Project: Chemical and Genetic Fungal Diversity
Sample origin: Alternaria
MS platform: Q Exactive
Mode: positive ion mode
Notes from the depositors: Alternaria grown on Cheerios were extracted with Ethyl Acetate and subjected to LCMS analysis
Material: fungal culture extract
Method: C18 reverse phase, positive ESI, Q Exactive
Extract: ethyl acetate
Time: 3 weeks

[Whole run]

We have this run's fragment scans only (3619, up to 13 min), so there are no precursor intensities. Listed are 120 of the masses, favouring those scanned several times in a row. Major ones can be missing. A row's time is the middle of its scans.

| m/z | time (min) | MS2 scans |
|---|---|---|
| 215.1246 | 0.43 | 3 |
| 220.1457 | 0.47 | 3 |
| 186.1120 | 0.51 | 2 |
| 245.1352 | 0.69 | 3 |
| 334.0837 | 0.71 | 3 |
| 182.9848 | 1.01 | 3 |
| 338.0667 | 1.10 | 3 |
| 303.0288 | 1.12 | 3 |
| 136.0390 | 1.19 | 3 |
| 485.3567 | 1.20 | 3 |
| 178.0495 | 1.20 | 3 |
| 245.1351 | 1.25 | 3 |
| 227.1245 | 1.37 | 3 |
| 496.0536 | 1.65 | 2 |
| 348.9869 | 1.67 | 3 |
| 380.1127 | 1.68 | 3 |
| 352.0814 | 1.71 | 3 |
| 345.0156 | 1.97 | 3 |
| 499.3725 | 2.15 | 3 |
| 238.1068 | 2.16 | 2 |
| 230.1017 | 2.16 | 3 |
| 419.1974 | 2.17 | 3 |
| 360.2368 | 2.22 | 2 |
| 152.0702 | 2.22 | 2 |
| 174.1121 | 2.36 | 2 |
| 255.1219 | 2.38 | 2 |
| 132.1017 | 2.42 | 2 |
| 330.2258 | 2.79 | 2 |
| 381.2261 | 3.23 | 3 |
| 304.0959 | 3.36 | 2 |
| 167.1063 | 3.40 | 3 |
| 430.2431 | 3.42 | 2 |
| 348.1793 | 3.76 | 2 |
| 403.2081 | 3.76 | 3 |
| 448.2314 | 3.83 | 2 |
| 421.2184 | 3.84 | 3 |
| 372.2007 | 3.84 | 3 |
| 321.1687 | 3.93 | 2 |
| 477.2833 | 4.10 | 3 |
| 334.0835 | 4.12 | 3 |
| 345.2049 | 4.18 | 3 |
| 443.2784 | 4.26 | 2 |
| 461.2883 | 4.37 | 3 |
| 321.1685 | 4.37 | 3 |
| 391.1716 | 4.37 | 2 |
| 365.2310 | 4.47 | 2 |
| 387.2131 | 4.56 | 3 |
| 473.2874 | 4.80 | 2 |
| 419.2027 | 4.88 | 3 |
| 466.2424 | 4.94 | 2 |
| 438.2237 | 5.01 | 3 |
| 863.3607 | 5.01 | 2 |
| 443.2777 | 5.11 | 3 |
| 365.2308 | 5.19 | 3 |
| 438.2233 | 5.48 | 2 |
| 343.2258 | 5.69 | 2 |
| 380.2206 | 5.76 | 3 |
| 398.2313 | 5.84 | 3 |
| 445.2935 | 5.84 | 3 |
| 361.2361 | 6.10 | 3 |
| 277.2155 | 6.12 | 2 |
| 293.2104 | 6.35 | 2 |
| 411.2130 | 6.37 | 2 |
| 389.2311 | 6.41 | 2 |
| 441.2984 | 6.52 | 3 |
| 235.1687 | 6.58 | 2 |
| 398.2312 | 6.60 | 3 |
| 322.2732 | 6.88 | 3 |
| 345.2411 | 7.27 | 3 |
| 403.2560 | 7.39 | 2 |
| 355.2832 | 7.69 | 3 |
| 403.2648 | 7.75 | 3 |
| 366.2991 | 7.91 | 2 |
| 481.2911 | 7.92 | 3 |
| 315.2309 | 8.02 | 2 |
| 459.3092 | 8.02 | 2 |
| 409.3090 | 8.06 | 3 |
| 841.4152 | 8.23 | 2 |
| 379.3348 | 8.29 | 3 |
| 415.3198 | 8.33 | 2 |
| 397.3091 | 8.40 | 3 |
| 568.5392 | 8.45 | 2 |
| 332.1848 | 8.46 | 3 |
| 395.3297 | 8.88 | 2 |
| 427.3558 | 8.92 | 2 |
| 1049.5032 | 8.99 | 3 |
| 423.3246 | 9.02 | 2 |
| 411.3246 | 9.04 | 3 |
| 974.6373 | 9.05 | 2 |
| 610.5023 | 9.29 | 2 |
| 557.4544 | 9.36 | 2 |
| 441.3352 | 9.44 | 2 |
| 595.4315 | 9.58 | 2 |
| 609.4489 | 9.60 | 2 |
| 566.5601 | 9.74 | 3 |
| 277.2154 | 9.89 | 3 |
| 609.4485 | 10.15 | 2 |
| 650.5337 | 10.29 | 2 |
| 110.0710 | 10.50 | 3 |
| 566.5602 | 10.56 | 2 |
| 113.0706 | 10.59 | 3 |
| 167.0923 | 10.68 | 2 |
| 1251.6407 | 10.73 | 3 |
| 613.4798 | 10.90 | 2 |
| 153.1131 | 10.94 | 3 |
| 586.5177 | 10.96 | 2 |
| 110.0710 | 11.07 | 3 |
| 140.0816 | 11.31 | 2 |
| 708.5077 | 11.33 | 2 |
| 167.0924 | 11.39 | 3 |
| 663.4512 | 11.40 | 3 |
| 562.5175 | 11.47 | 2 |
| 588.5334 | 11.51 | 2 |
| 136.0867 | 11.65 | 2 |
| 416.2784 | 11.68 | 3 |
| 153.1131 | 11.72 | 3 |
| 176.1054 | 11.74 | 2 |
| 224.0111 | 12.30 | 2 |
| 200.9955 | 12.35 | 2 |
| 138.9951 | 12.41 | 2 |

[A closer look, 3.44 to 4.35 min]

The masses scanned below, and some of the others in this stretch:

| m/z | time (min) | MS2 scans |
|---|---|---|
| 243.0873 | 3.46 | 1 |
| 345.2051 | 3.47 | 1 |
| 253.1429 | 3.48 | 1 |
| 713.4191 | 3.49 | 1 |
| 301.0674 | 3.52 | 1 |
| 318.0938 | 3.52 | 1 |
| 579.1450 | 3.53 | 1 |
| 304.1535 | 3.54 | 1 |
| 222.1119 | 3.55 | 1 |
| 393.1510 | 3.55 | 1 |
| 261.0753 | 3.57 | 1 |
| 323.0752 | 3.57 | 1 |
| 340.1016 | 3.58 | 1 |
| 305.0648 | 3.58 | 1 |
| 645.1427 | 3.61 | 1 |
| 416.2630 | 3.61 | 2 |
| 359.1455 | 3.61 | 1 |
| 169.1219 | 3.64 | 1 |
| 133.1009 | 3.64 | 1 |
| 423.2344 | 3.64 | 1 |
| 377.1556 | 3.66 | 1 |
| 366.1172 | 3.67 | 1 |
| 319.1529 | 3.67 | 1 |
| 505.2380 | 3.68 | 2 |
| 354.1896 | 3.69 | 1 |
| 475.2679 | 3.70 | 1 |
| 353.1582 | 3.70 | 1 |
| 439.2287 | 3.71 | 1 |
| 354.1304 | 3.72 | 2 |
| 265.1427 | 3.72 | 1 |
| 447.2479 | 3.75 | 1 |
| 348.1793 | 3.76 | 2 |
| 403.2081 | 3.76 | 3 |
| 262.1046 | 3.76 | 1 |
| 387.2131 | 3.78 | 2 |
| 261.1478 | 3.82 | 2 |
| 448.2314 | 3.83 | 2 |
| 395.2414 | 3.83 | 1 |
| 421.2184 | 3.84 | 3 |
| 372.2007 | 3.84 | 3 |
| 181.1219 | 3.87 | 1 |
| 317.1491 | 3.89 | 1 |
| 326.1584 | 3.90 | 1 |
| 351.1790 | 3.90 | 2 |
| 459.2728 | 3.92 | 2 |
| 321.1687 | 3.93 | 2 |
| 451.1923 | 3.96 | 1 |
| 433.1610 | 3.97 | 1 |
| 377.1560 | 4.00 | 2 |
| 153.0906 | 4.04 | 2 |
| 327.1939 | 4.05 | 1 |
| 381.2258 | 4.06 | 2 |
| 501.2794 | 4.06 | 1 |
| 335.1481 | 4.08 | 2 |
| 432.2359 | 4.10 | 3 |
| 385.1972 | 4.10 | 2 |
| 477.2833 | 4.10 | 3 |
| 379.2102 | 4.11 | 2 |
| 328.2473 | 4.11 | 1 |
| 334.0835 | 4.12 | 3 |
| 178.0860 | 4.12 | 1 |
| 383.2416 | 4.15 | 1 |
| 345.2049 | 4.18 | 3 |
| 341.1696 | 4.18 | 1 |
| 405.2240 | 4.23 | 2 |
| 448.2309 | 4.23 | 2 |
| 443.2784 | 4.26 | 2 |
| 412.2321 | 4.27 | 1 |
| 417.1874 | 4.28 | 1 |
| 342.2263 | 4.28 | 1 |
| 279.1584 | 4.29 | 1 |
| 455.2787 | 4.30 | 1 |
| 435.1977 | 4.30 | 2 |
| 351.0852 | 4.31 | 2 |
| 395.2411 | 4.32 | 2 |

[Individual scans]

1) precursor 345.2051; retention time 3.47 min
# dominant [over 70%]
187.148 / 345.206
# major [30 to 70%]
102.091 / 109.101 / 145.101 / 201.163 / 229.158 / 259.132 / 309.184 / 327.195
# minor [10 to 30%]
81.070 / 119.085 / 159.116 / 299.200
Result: The ion is C21H29O4+.

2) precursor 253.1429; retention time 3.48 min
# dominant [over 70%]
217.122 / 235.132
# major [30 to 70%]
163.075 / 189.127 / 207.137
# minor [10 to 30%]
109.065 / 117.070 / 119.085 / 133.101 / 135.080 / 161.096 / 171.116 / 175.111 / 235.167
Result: C14H21O4+; most likely C14H20O4 as [M+H]+. No structure assigned.

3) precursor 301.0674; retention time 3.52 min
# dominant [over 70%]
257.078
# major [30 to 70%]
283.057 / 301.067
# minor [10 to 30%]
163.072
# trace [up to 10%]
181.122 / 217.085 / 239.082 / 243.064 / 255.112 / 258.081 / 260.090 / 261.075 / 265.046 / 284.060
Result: Assigned product ions: 283.057 C14H12NaO5+, 257.078 C13H14NaO4+, 243.064 C14H11O4+. C14H14NaO6+; most likely C14H14O6 as [M+Na]+. No structure assigned.
Possible structures for C14H14O6 [M+Na]+ (probability):
Alternarienonic acid, COc1cc(O)c(C(=O)O)c(C2=C(C)CC(O)C2=O)c1: 0.11
COc1cc(O)c2c(c1)C(C(=O)O)=C(C)CC(O)C2=O: 0.03
none of these: 0.86

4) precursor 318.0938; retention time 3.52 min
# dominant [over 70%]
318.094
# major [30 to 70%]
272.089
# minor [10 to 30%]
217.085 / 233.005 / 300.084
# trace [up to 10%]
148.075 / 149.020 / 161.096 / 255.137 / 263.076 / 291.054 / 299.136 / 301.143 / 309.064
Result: Fragments: 300.084 C14H15NNaO5+, 272.089 C13H15NNaO4+. C14H17NNaO6+; most likely C14H17NO6 as [M+Na]+. No structure assigned.

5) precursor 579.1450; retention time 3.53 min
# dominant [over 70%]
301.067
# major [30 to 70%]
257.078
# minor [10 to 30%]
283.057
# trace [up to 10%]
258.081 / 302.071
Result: Comes out with scan 3, and the two masses fit one molecule, C14H14O6, as [M+Na]+ there and [2M+Na]+ here. That would make the ion C28H28NaO12+.

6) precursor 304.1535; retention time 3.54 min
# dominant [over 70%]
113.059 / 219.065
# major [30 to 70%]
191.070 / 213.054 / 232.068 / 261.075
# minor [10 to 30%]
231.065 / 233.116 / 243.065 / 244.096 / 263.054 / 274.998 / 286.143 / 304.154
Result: The ion is C17H22NO4+.

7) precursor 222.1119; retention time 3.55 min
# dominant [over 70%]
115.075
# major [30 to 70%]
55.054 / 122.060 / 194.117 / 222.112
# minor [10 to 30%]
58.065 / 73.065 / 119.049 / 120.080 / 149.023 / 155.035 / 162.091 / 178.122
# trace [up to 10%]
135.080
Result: Fragments: 194.117 C11H16NO2+, 115.075 C6H11O2+. The ion is C12H16NO3+.

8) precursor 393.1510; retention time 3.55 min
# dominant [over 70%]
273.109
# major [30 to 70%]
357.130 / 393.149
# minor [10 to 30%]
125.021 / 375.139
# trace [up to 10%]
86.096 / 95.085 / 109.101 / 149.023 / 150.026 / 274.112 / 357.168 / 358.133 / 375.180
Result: Fragments: 375.139 C18H24NaO7+, 273.109 C14H18NaO4+, 149.023 C8H5O3+, 125.021 C4H6NaO3+. C18H26NaO8+; most likely C18H26O8 as [M+Na]+. No structure assigned.

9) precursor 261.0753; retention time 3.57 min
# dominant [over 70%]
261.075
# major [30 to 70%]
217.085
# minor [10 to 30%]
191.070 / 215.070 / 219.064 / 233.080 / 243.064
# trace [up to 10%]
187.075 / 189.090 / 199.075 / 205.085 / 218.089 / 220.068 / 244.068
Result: The ion is C14H13O5+.

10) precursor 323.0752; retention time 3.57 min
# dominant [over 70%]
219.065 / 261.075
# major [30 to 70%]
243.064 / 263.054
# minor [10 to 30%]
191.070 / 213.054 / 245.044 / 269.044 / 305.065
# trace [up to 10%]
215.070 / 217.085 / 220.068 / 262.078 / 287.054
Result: The ion is C15H15O8+.

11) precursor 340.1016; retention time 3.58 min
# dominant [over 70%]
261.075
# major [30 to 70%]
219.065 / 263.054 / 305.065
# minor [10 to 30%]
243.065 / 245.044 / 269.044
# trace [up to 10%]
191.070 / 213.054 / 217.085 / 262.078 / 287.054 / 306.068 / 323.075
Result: Assigned product ions: 305.065 C15H13O7+, 261.075 C14H13O5+. C15H18NO8+; most likely C15H14O8 as [M+NH4]+. No structure assigned.
Possible structures for C15H14O8 [M+NH4]+ (probability):
COc1cc(O)c(C(=O)O)c(C2=CC(=O)OC2(C)CC(=O)O)c1: 0.30
COc1cc(O)c2c(c1)C1(CC(=O)O)OC(=O)CC1(C)OC2=O: 0.16
COc1cc(O)c2c(c1)C(=CC(=O)O)C(C)(CC(=O)O)OC2=O: 0.14
COc1cc(O)c2c(c1)C1(CC(=O)OC1(C)CC(=O)O)OC2=O: 0.06
none of these: 0.34

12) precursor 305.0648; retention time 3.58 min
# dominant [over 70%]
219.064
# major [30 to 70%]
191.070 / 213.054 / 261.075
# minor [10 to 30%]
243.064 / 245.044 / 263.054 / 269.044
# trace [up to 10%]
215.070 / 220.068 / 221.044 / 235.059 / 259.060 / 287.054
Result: Comes out with scan 11, and the two masses fit one molecule, C15H14O8, as [M+NH4]+ there and [M+H-H2O]+ here. That would make the ion C15H13O7+.

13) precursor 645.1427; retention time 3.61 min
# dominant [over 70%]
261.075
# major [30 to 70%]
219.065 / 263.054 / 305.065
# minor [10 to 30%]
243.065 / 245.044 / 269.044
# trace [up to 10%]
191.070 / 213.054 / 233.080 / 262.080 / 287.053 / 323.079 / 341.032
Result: Comes out with scan 11, and together they fit one molecule, C15H14O8, as [M+NH4]+ there and [2M+H]+ here. The ion is then C30H29O16+.

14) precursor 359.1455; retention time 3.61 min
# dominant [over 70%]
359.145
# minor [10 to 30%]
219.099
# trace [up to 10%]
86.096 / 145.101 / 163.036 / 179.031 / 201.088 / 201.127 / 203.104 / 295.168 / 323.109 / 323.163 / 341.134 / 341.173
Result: C18H24NaO6+; most likely C18H24O6 as [M+Na]+. No structure assigned.

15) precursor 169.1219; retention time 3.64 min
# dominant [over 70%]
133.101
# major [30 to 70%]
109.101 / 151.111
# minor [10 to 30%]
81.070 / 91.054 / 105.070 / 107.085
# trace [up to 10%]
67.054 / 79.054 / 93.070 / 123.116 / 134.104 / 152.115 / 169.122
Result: The ion is C10H17O2+.

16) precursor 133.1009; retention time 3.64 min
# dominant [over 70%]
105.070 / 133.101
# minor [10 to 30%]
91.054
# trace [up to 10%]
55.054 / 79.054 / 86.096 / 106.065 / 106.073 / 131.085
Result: The ion is C10H13+.

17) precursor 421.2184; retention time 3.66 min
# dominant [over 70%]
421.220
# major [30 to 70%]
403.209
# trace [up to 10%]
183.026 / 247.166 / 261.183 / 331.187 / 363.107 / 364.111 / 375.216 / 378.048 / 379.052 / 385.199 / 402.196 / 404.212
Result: C21H34NaO7+; most likely C21H34O7 as [M+Na]+. No structure assigned.

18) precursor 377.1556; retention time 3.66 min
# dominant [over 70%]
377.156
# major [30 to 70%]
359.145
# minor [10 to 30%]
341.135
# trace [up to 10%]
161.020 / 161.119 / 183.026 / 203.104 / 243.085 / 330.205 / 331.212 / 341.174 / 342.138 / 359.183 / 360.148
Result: C18H26NaO7+; most likely C18H26O7 as [M+Na]+. No structure assigned.

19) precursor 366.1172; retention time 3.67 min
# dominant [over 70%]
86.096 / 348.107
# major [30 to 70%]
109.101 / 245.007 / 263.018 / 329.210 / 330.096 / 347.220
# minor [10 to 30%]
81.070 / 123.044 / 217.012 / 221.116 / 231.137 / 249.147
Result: Assigned ions: 348.107 C17H18NO7+, 330.096 C17H16NO6+, 263.018 C12H7O7+, 109.101 C8H13+, 86.096 C5H12N+, 81.070 C6H9+. Best ion formula, uncertain: C17H20NO8+.

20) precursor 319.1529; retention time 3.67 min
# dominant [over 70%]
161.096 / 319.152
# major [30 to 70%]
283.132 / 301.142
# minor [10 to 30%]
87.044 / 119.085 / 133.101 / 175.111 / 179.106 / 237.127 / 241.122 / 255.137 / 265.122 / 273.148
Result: The ion is C18H23O5+.

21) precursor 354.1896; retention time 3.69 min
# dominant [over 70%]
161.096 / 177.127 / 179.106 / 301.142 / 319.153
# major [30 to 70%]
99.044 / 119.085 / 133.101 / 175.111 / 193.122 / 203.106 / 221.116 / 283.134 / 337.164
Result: Appears at about the same time as scan 14, and the two masses fit one molecule, C18H24O6, as [M+Na]+ there and [M+NH4]+ here. The ion is then C18H28NO6+.

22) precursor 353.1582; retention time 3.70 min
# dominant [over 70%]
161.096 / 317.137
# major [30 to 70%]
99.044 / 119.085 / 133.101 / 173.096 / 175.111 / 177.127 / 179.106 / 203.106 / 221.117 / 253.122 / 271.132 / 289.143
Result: Assigned product ions: 317.137 C18H21O5+, 179.106 C11H15O2+, 177.127 C12H17O+, 175.111 C12H15O+, 161.096 C11H13O+, 99.044 C5H7O2+. C18H25O7+; most likely C18H24O7 as [M+H]+. No structure assigned.

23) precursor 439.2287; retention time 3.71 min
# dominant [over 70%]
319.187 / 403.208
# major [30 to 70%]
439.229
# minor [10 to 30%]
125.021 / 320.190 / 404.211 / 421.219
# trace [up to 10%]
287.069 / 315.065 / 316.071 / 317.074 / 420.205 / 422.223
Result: C21H36NaO8+; most likely C21H36O8 as [M+Na]+. No structure assigned.
Possible structures for C21H36O8 [M+Na]+ (probability):
CC1CC2(CO2)C(O)C(C)C(O)C(C)C(=O)OC(C(C)O)C(C)C(O)C(C)C1=O: 0.12
CCC1OC(=O)C(C)C(O)C(C)C(=O)C(C)(O)CC(C)C(=O)C(C)C(O)C1(C)O (in silico): 0.04
none of these: 0.84

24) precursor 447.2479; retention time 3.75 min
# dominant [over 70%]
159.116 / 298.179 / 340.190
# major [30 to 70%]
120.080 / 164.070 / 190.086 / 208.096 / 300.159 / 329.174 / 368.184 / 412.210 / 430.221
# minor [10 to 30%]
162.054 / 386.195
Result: C24H35N2O6+; most likely C24H31NO6 as [M+NH4]+. No structure assigned.

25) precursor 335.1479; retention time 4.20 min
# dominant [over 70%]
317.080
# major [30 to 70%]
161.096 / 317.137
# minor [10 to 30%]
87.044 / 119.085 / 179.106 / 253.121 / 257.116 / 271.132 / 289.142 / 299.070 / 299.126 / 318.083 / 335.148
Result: Mass differences fit H2O to 317.137, 2 H2O to 299.126, CH2O2 to 289.142, CH2O2 + H2O to 271.132. The ion is C18H23O6+.

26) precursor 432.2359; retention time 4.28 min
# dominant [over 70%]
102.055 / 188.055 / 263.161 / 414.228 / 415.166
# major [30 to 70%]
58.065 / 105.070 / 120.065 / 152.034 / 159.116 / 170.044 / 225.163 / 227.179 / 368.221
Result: Best ion formula, uncertain: C24H34NO6+. This scan alone may not settle the call.

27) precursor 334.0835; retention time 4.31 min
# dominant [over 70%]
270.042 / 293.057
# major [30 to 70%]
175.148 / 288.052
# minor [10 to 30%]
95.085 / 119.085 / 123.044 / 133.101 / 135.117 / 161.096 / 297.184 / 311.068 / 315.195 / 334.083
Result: By mass alone: 133.101 C10H13+, 123.044 C7H7O2+, 119.085 C9H11+, 95.085 C7H11+.

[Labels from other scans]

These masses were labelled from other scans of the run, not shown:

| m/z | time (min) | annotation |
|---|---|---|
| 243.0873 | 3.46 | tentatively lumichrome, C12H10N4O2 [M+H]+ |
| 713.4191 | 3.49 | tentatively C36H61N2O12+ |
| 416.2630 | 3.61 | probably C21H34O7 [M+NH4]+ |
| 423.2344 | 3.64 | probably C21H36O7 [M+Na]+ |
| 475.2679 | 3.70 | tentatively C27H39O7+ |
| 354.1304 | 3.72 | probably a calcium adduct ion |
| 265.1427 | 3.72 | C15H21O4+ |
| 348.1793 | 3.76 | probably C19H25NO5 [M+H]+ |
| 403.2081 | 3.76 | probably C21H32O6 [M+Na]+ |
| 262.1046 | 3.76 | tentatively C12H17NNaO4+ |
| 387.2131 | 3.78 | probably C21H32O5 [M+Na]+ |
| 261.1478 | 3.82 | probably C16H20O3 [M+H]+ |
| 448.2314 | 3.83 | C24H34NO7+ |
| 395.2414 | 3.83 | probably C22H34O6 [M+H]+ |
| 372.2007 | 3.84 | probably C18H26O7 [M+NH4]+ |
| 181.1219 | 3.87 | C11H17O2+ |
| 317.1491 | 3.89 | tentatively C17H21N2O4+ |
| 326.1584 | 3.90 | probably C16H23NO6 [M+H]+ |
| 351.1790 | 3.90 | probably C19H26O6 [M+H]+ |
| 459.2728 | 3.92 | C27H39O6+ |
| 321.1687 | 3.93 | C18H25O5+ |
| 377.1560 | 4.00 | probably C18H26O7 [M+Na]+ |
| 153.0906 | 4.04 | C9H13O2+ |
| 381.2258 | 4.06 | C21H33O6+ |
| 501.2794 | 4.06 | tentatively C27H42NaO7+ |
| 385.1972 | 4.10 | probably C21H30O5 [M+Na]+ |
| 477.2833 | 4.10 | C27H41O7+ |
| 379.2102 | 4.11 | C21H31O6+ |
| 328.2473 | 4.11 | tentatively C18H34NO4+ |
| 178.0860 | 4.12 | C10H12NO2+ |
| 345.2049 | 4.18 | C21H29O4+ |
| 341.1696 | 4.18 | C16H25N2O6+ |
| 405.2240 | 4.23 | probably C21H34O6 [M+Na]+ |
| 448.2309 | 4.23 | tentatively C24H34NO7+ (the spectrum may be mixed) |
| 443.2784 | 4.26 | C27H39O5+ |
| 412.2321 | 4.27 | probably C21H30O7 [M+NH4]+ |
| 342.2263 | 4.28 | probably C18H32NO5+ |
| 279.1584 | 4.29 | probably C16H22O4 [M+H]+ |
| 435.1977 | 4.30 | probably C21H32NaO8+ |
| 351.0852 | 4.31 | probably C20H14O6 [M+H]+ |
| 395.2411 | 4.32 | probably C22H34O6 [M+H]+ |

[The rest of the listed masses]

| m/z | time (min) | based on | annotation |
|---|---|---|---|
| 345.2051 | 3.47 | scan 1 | C21H29O4+ |
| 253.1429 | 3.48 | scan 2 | probably C14H20O4 [M+H]+ |
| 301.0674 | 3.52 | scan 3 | probably C14H14O6 [M+Na]+ |
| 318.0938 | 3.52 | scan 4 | probably C14H17NO6 [M+Na]+ |
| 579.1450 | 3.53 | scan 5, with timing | probably [2M+Na]+ of the molecule that gives 301.0674 (C14H14O6) |
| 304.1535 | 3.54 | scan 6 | C17H22NO4+ |
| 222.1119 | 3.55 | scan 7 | C12H16NO3+ |
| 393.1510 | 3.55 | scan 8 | probably C18H26O8 [M+Na]+ |
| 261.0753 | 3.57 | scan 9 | C14H13O5+ |
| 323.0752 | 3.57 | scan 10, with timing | probably [M+H]+ of the molecule that gives 340.1016 (C15H14O8) |
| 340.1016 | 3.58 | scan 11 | probably C15H14O8 [M+NH4]+ |
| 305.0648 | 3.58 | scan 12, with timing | probably [M+H-H2O]+ of the molecule that gives 340.1016 (C15H14O8) |
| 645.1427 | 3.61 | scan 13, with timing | probably [2M+H]+ of the molecule that gives 340.1016 (C15H14O8) |
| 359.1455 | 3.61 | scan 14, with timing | probably [M+Na]+ of the molecule that gives 354.1896 (C18H24O6) |
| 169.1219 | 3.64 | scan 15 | C10H17O2+ |
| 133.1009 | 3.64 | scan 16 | C10H13+ |
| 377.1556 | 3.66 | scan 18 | probably C18H26O7 [M+Na]+ |
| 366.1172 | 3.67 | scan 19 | tentatively C17H20NO8+ |
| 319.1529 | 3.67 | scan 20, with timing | probably [M+H-H2O]+ of the molecule that gives 354.1896 (C18H24O6) |
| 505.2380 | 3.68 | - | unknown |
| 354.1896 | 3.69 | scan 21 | probably C18H24O6 [M+NH4]+ |
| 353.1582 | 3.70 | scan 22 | probably C18H24O7 [M+H]+ |
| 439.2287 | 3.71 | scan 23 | probably C21H36O8 [M+Na]+ |
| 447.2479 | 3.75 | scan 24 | probably C24H31NO6 [M+NH4]+ |
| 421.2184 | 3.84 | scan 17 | probably C21H34O7 [M+Na]+ |
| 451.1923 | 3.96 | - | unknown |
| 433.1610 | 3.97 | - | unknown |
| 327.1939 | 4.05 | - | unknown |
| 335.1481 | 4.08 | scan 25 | C18H23O6+ |
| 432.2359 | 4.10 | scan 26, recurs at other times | tentatively C24H34NO6+ (perhaps background, or a peak's tail) |
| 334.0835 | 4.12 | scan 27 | unknown |
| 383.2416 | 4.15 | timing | probably [M+H]+ of the molecule that gives 405.2240 (C21H34O6) |
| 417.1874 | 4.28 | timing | probably [M+Na]+ of the molecule that gives 412.2321 (C21H30O7) |
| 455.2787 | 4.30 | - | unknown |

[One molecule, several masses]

- At 3.52 min, 2 masses probably come from one molecule, C14H14O6: 301.0674 [M+Na]+ and 579.1450 [2M+Na]+.
- At 3.58 min, 4 masses probably come from one molecule, C15H14O8: 340.1016 [M+NH4]+, 323.0752 [M+H]+, 305.0648 [M+H-H2O]+ and 645.1427 [2M+H]+.
- At 3.69 min, 3 masses probably come from one molecule, C18H24O6: 354.1896 [M+NH4]+, 359.1455 [M+Na]+ and 319.1529 [M+H-H2O]+.
- At 4.23 min, 2 masses probably come from one molecule, C21H34O6: 405.2240 [M+Na]+ and 383.2416 [M+H]+.
- At 4.27 min, 2 masses probably come from one molecule, C21H30O7: 412.2321 [M+NH4]+ and 417.1874 [M+Na]+.